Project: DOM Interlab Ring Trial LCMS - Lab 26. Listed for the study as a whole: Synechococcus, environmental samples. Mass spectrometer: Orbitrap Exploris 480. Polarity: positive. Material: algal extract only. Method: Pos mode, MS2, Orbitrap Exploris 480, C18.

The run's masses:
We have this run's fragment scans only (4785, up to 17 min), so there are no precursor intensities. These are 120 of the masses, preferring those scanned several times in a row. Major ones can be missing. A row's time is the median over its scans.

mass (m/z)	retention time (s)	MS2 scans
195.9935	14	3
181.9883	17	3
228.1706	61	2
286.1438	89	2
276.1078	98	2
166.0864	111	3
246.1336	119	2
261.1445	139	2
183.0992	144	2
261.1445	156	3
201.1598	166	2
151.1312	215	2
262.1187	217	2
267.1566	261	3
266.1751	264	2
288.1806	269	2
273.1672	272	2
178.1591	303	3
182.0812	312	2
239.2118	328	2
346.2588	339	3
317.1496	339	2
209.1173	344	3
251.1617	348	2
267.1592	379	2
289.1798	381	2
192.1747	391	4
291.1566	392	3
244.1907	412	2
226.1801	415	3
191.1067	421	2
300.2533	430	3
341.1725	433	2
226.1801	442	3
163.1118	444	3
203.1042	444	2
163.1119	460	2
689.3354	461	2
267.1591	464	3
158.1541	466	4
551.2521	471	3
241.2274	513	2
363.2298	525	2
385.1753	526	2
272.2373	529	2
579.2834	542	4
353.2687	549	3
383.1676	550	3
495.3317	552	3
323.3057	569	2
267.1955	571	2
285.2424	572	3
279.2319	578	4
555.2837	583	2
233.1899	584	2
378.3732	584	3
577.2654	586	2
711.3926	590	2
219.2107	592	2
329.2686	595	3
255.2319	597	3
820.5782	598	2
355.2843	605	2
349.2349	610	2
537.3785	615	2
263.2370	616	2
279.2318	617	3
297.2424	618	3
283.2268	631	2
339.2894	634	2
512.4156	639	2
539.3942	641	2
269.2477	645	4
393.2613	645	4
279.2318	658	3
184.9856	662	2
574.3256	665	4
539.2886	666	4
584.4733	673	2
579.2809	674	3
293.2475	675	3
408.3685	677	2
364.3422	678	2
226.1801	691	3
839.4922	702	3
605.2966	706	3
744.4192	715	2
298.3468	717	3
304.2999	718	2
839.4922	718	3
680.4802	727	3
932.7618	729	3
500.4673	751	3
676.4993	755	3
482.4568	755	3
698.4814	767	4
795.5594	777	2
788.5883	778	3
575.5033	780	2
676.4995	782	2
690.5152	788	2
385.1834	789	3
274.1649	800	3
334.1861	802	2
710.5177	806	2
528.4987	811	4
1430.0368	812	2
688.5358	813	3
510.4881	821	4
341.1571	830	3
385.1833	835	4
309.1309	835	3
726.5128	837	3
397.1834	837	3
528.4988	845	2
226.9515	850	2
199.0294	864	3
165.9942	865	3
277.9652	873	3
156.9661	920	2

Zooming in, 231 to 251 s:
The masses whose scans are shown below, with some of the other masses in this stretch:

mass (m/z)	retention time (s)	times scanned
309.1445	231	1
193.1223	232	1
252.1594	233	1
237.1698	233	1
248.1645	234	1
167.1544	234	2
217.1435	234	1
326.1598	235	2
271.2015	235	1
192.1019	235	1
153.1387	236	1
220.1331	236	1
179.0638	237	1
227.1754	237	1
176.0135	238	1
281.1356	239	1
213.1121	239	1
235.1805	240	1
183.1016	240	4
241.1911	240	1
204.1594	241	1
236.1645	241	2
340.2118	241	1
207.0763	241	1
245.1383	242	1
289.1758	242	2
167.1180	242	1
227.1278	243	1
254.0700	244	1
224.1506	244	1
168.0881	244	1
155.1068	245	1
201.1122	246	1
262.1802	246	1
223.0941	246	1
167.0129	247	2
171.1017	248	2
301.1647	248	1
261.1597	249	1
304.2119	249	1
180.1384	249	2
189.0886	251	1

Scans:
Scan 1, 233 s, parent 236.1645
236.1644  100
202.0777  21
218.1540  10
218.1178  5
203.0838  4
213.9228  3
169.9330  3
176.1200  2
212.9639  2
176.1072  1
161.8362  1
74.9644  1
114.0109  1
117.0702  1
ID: C14H22NO2+; most likely C14H21NO2 as [M+H]+. No structure assigned.

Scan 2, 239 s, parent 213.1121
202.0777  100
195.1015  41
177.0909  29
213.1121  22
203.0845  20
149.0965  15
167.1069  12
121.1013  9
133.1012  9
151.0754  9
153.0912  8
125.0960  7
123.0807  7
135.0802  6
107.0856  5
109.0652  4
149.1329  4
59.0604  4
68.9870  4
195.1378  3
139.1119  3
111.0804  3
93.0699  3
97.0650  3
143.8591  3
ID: C11H17O4+; most likely C11H16O4 as [M+H]+. No structure assigned.

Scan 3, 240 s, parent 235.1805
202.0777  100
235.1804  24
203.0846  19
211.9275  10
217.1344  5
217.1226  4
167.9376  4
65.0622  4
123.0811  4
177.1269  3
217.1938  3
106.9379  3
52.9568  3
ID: Best ion formula, uncertain: C14H23N2O+. This ion alone may not settle the call. Much of the strong signal is not assigned to this ion.

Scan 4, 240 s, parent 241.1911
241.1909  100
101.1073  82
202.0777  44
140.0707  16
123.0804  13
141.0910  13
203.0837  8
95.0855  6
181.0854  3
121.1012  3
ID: C13H25N2O2+; most likely C13H24N2O2 as [M+H]+. No structure assigned.
Assigned peaks:
95.0855: C7H11+
101.1073: C5H13N2+
123.0804: C8H11O+
140.0707: C7H10NO2+
141.0910: C8H13O2+
241.1909: C13H25N2O2+ precursor

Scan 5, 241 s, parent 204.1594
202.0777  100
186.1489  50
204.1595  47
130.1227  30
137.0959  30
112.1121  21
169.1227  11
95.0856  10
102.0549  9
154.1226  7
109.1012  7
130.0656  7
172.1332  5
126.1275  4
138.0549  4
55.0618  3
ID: C10H22NO3+; most likely C10H21NO3 as [M+H]+. No structure assigned.
Assigned peaks:
95.0856: C7H11+
102.0549: C4H8NO2+
109.1012: C8H13+
112.1121: C7H14N+ (loss of C3H8O3)
126.1275: C8H16N+ (loss of C2H6O3)
130.1227: C7H16NO+ (loss of C3H6O2)
137.0959: C9H13O+
154.1226: C9H16NO+
169.1227: C10H17O2+ (loss of H2O + NH3)
172.1332: C9H18NO2+ (loss of CH4O)
186.1489: C10H20NO2+ (loss of H2O)
204.1595: C10H22NO3+ precursor

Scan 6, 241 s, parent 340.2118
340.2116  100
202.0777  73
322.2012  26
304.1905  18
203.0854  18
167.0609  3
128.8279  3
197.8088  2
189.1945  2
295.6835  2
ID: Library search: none. Ranked ion formulas (unconfirmed): C18H30NO5+ 0.75. Top candidate: [M+H]+ of C18H29NO5. Assuming C18H30NO5+: fragment formulas: 322.2012 C18H28NO4+, 304.1905 C18H26NO3+. Precursor loses H2O to 322.2012, 2 H2O to 304.1905.

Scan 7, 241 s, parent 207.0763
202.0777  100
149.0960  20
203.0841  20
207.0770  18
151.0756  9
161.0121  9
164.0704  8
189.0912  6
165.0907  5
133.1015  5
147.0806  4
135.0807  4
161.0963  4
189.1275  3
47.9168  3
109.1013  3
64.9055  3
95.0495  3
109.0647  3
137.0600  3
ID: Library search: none. No confident formula. Fragments with one fitting formula: 151.0756 C9H11O2+.

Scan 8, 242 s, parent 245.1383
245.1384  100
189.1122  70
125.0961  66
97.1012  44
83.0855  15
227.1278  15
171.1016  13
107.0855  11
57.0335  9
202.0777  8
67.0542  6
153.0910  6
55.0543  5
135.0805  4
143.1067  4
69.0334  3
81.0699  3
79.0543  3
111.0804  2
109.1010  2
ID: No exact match. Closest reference: Diethyl 2-methyl-3-oxosuccinate, CCOC(=O)C(=O)C(C)C(=O)OCC ([M+H]+ 203.0914), shifted by +42.0470 (+C3H6). Ion C12H21O5+, neutral C12H20O5. Treat the relationship as a lead only.
Assigned peaks:
55.0543: C4H7+
57.0335: C3H5O+
67.0542: C5H7+
69.0334: C4H5O+
79.0543: C6H7+
81.0699: C6H9+
83.0855: C6H11+
97.1012: C7H13+
107.0855: C8H11+
109.1010: C8H13+
111.0804: C7H11O+
125.0961: C8H13O+
135.0805: C9H11O+
153.0910: C9H13O2+ (loss of C3H8O3)
171.1016: C9H15O3+ (loss of C3H6O2)
189.1122: C9H17O4+ (loss of C3H4O)
245.1384: C12H21O5+ precursor

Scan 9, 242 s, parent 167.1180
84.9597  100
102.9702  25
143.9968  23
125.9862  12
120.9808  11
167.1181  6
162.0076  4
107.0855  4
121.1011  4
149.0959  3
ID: Best ion formula, uncertain: C9H15N2O+. The call may need more than this one scan.

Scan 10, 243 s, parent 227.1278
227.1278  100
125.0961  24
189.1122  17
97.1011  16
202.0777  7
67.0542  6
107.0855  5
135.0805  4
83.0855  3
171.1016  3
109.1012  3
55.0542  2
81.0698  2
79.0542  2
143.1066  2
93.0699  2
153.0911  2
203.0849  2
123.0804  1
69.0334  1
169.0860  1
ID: Composition C12H19O4+; not identified further.
Assigned peaks:
55.0542: C4H7+
67.0542: C5H7+
69.0334: C4H5O+
79.0542: C6H7+
81.0698: C6H9+
83.0855: C6H11+
93.0699: C7H9+
97.1011: C7H13+
107.0855: C8H11+
109.1012: C8H13+
123.0804: C8H11O+
125.0961: C8H13O+
135.0805: C9H11O+ (loss of C3H8O3)
143.1066: C8H15O2+ (loss of C4H4O2)
153.0911: C9H13O2+ (loss of C3H6O2)
171.1016: C9H15O3+ (loss of C3H4O)
189.1122: C9H17O4+ (loss of C3H2)
227.1278: C12H19O4+ precursor

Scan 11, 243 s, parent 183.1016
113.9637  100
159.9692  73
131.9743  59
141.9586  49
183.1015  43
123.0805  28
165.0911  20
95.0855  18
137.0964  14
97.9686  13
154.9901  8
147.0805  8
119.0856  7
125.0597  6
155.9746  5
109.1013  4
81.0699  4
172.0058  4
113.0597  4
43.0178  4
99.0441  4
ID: Composition C10H15O3+; not identified further. A better scan would help confirm this. Much of the strong signal is not assigned to this ion.

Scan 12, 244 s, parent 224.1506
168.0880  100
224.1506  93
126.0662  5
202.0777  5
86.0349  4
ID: C10H18N5O+; most likely C10H17N5O as [M+H]+. No structure assigned. Class: Triazines.
Assigned peaks:
126.0662: C5H8N3O+ (loss of C5H10N2)
168.0880: C6H10N5O+ (loss of C4H8)
224.1506: C10H18N5O+ precursor
Ranked candidates for C10H17N5O [M+H]+:
0.49 CC(C)(C)Nc1nc(NC2CC2)nc(=O)[nH]1
0.04 C=CCOc1nc(N)nc(NC(C)(C)C)n1 (in silico)
0.47 none of these

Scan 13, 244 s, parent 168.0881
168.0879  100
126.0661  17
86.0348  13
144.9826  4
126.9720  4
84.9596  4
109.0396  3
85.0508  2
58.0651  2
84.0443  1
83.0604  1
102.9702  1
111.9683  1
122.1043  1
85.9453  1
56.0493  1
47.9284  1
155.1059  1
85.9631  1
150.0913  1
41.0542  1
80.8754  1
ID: C6H10N5O+; most likely C6H9N5O as [M+H]+. No structure assigned. Class: Triazines.
Assigned peaks:
56.0493: C3H6N+
58.0651: C3H8N+
83.0604: C4H7N2+ (loss of C2H3N3O)
84.0443: C4H6NO+ (loss of C2H4N4)
109.0396: C5H5N2O+ (loss of CH5N3)
126.0661: C5H8N3O+ (loss of CH2N2)
168.0879: C6H10N5O+ precursor
Ranked candidates for C6H9N5O [M+H]+:
0.24 n-cyclopropylammeline, Nc1nc(O)nc(NC2CC2)n1
0.06 6-amino-4-(prop-2-enylamino)-1H-1,3,5-triazin-2-one, C=CCNc1nc(N)[nH]c(=O)n1
0.70 none of these

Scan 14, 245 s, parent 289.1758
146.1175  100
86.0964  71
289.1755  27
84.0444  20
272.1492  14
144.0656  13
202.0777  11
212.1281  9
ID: C13H25N2O5+; most likely C13H24N2O5 as [M+H]+. No structure assigned. Class: Carboxylic acids and derivatives.
Assigned peaks:
84.0444: C4H6NO+
86.0964: C5H12N+
144.0656: C6H10NO3+
146.1175: C7H16NO2+
212.1281: C11H18NO3+ (loss of C2H7NO2)
272.1492: C13H22NO5+ (loss of NH3)
289.1755: C13H25N2O5+ precursor
Ranked candidates for C13H24N2O5 [M+H]+:
0.13 COC(=O)C(N)CCC(=O)NC(CC(C)C)C(=O)OC (in silico)
0.87 none of these

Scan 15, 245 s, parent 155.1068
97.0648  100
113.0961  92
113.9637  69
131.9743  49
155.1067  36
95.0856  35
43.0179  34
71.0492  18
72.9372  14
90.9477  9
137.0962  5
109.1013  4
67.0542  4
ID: C9H15O2+; most likely C9H14O2 as [M+H]+. No structure assigned.
Assigned peaks:
43.0179: C2H3O+
67.0542: C5H7+ (loss of C4H8O2)
71.0492: C4H7O+ (loss of C5H8O)
95.0856: C7H11+ (loss of C2H4O2)
97.0648: C6H9O+ (loss of C3H6O)
109.1013: C8H13+ (loss of CH2O2)
113.0961: C7H13O+ (loss of C2H2O)
137.0962: C9H13O+ (loss of H2O)
155.1067: C9H15O2+ precursor
Ranked candidates for C9H14O2 [M+H]+:
0.19 non-7-ene-2,4-dione, CC=CCCC(=O)CC(C)=O
0.11 4-methyloct-3-ene-2,7-dione, CC(=O)C=C(C)CCC(C)=O
0.08 3-ethylideneheptane-2,6-dione, CC=C(CCC(C)=O)C(C)=O
0.62 none of these

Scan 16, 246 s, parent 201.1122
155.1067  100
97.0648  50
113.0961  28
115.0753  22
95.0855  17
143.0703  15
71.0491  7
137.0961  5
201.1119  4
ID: C10H17O4+; most likely C10H16O4 as [M+H]+. No structure assigned.
Assigned peaks:
71.0491: C4H7O+
95.0855: C7H11+
97.0648: C6H9O+
113.0961: C7H13O+ (loss of C3H4O3)
115.0753: C6H11O2+ (loss of C4H6O2)
137.0961: C9H13O+ (loss of CH2O2 + H2O)
143.0703: C7H11O3+ (loss of C3H6O)
155.1067: C9H15O2+ (loss of CH2O2)
201.1119: C10H17O4+ precursor

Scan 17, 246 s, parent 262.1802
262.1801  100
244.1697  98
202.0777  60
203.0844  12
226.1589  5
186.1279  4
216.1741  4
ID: C16H24NO2+; most likely C16H23NO2 as [M+H]+. No structure assigned.
Assigned peaks:
186.1279: C13H16N+ (loss of C3H8O2)
226.1589: C16H20N+ (loss of 2 H2O)
244.1697: C16H22NO+ (loss of H2O)
262.1801: C16H24NO2+ precursor

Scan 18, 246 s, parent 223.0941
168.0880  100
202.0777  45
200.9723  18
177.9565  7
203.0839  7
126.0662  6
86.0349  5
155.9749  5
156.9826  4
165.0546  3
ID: Appears at about the same time as scan 16, and together they fit one molecule, C10H16O4, as [M+H]+ there and [M+Na]+ here. So this ion is probably C10H16NaO4+.

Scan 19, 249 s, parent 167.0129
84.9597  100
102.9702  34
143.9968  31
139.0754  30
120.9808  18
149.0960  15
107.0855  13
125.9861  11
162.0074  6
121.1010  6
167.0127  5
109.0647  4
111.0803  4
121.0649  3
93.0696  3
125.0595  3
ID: Reads as inorganic or metal-containing ion. A better scan would help confirm this.

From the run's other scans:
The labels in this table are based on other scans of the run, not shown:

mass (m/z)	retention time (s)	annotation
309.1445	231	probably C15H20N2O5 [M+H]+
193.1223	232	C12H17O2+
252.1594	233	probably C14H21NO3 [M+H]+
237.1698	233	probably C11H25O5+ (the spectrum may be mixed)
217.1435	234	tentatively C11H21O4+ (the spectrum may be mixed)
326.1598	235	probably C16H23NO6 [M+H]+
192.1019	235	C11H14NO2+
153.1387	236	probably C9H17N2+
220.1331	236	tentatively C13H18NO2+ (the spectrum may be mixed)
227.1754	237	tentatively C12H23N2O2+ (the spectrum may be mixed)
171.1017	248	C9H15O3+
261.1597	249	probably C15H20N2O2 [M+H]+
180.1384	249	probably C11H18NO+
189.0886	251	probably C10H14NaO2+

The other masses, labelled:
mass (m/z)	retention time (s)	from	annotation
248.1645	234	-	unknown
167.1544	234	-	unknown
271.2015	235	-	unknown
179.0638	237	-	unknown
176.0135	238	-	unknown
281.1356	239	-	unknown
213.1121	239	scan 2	probably C11H16O4 [M+H]+
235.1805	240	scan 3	tentatively C14H23N2O+ (the spectrum may be mixed)
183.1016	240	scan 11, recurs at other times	probably C10H15O3+ (the spectrum may be mixed) (perhaps background, or a peak's tail)
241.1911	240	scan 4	probably C13H24N2O2 [M+H]+
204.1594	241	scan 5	probably C10H21NO3 [M+H]+
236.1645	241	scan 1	probably C14H21NO2 [M+H]+
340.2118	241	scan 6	unknown
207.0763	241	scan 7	unknown
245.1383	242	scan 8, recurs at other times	probably C12H20O5 [M+H]+ (perhaps background, or a peak's tail)
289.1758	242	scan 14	probably C13H24N2O5 [M+H]+
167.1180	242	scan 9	tentatively C9H15N2O+
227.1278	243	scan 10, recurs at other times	C12H19O4+ (perhaps background, or a peak's tail)
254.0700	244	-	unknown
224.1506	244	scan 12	probably C10H17N5O [M+H]+
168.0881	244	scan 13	probably C6H9N5O [M+H]+
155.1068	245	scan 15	probably C9H14O2 [M+H]+
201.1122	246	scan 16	probably C10H16O4 [M+H]+
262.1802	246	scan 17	probably C16H23NO2 [M+H]+
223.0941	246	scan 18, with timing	probably [M+Na]+ of the molecule that gives 201.1122 (C10H16O4)
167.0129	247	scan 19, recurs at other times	probably an inorganic or metal-containing ion (perhaps background, or a peak's tail)
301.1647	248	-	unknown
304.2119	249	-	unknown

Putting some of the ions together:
- At 246 s, 2 masses probably come from one molecule, C10H16O4: 201.1122 [M+H]+ and 223.0941 [M+Na]+.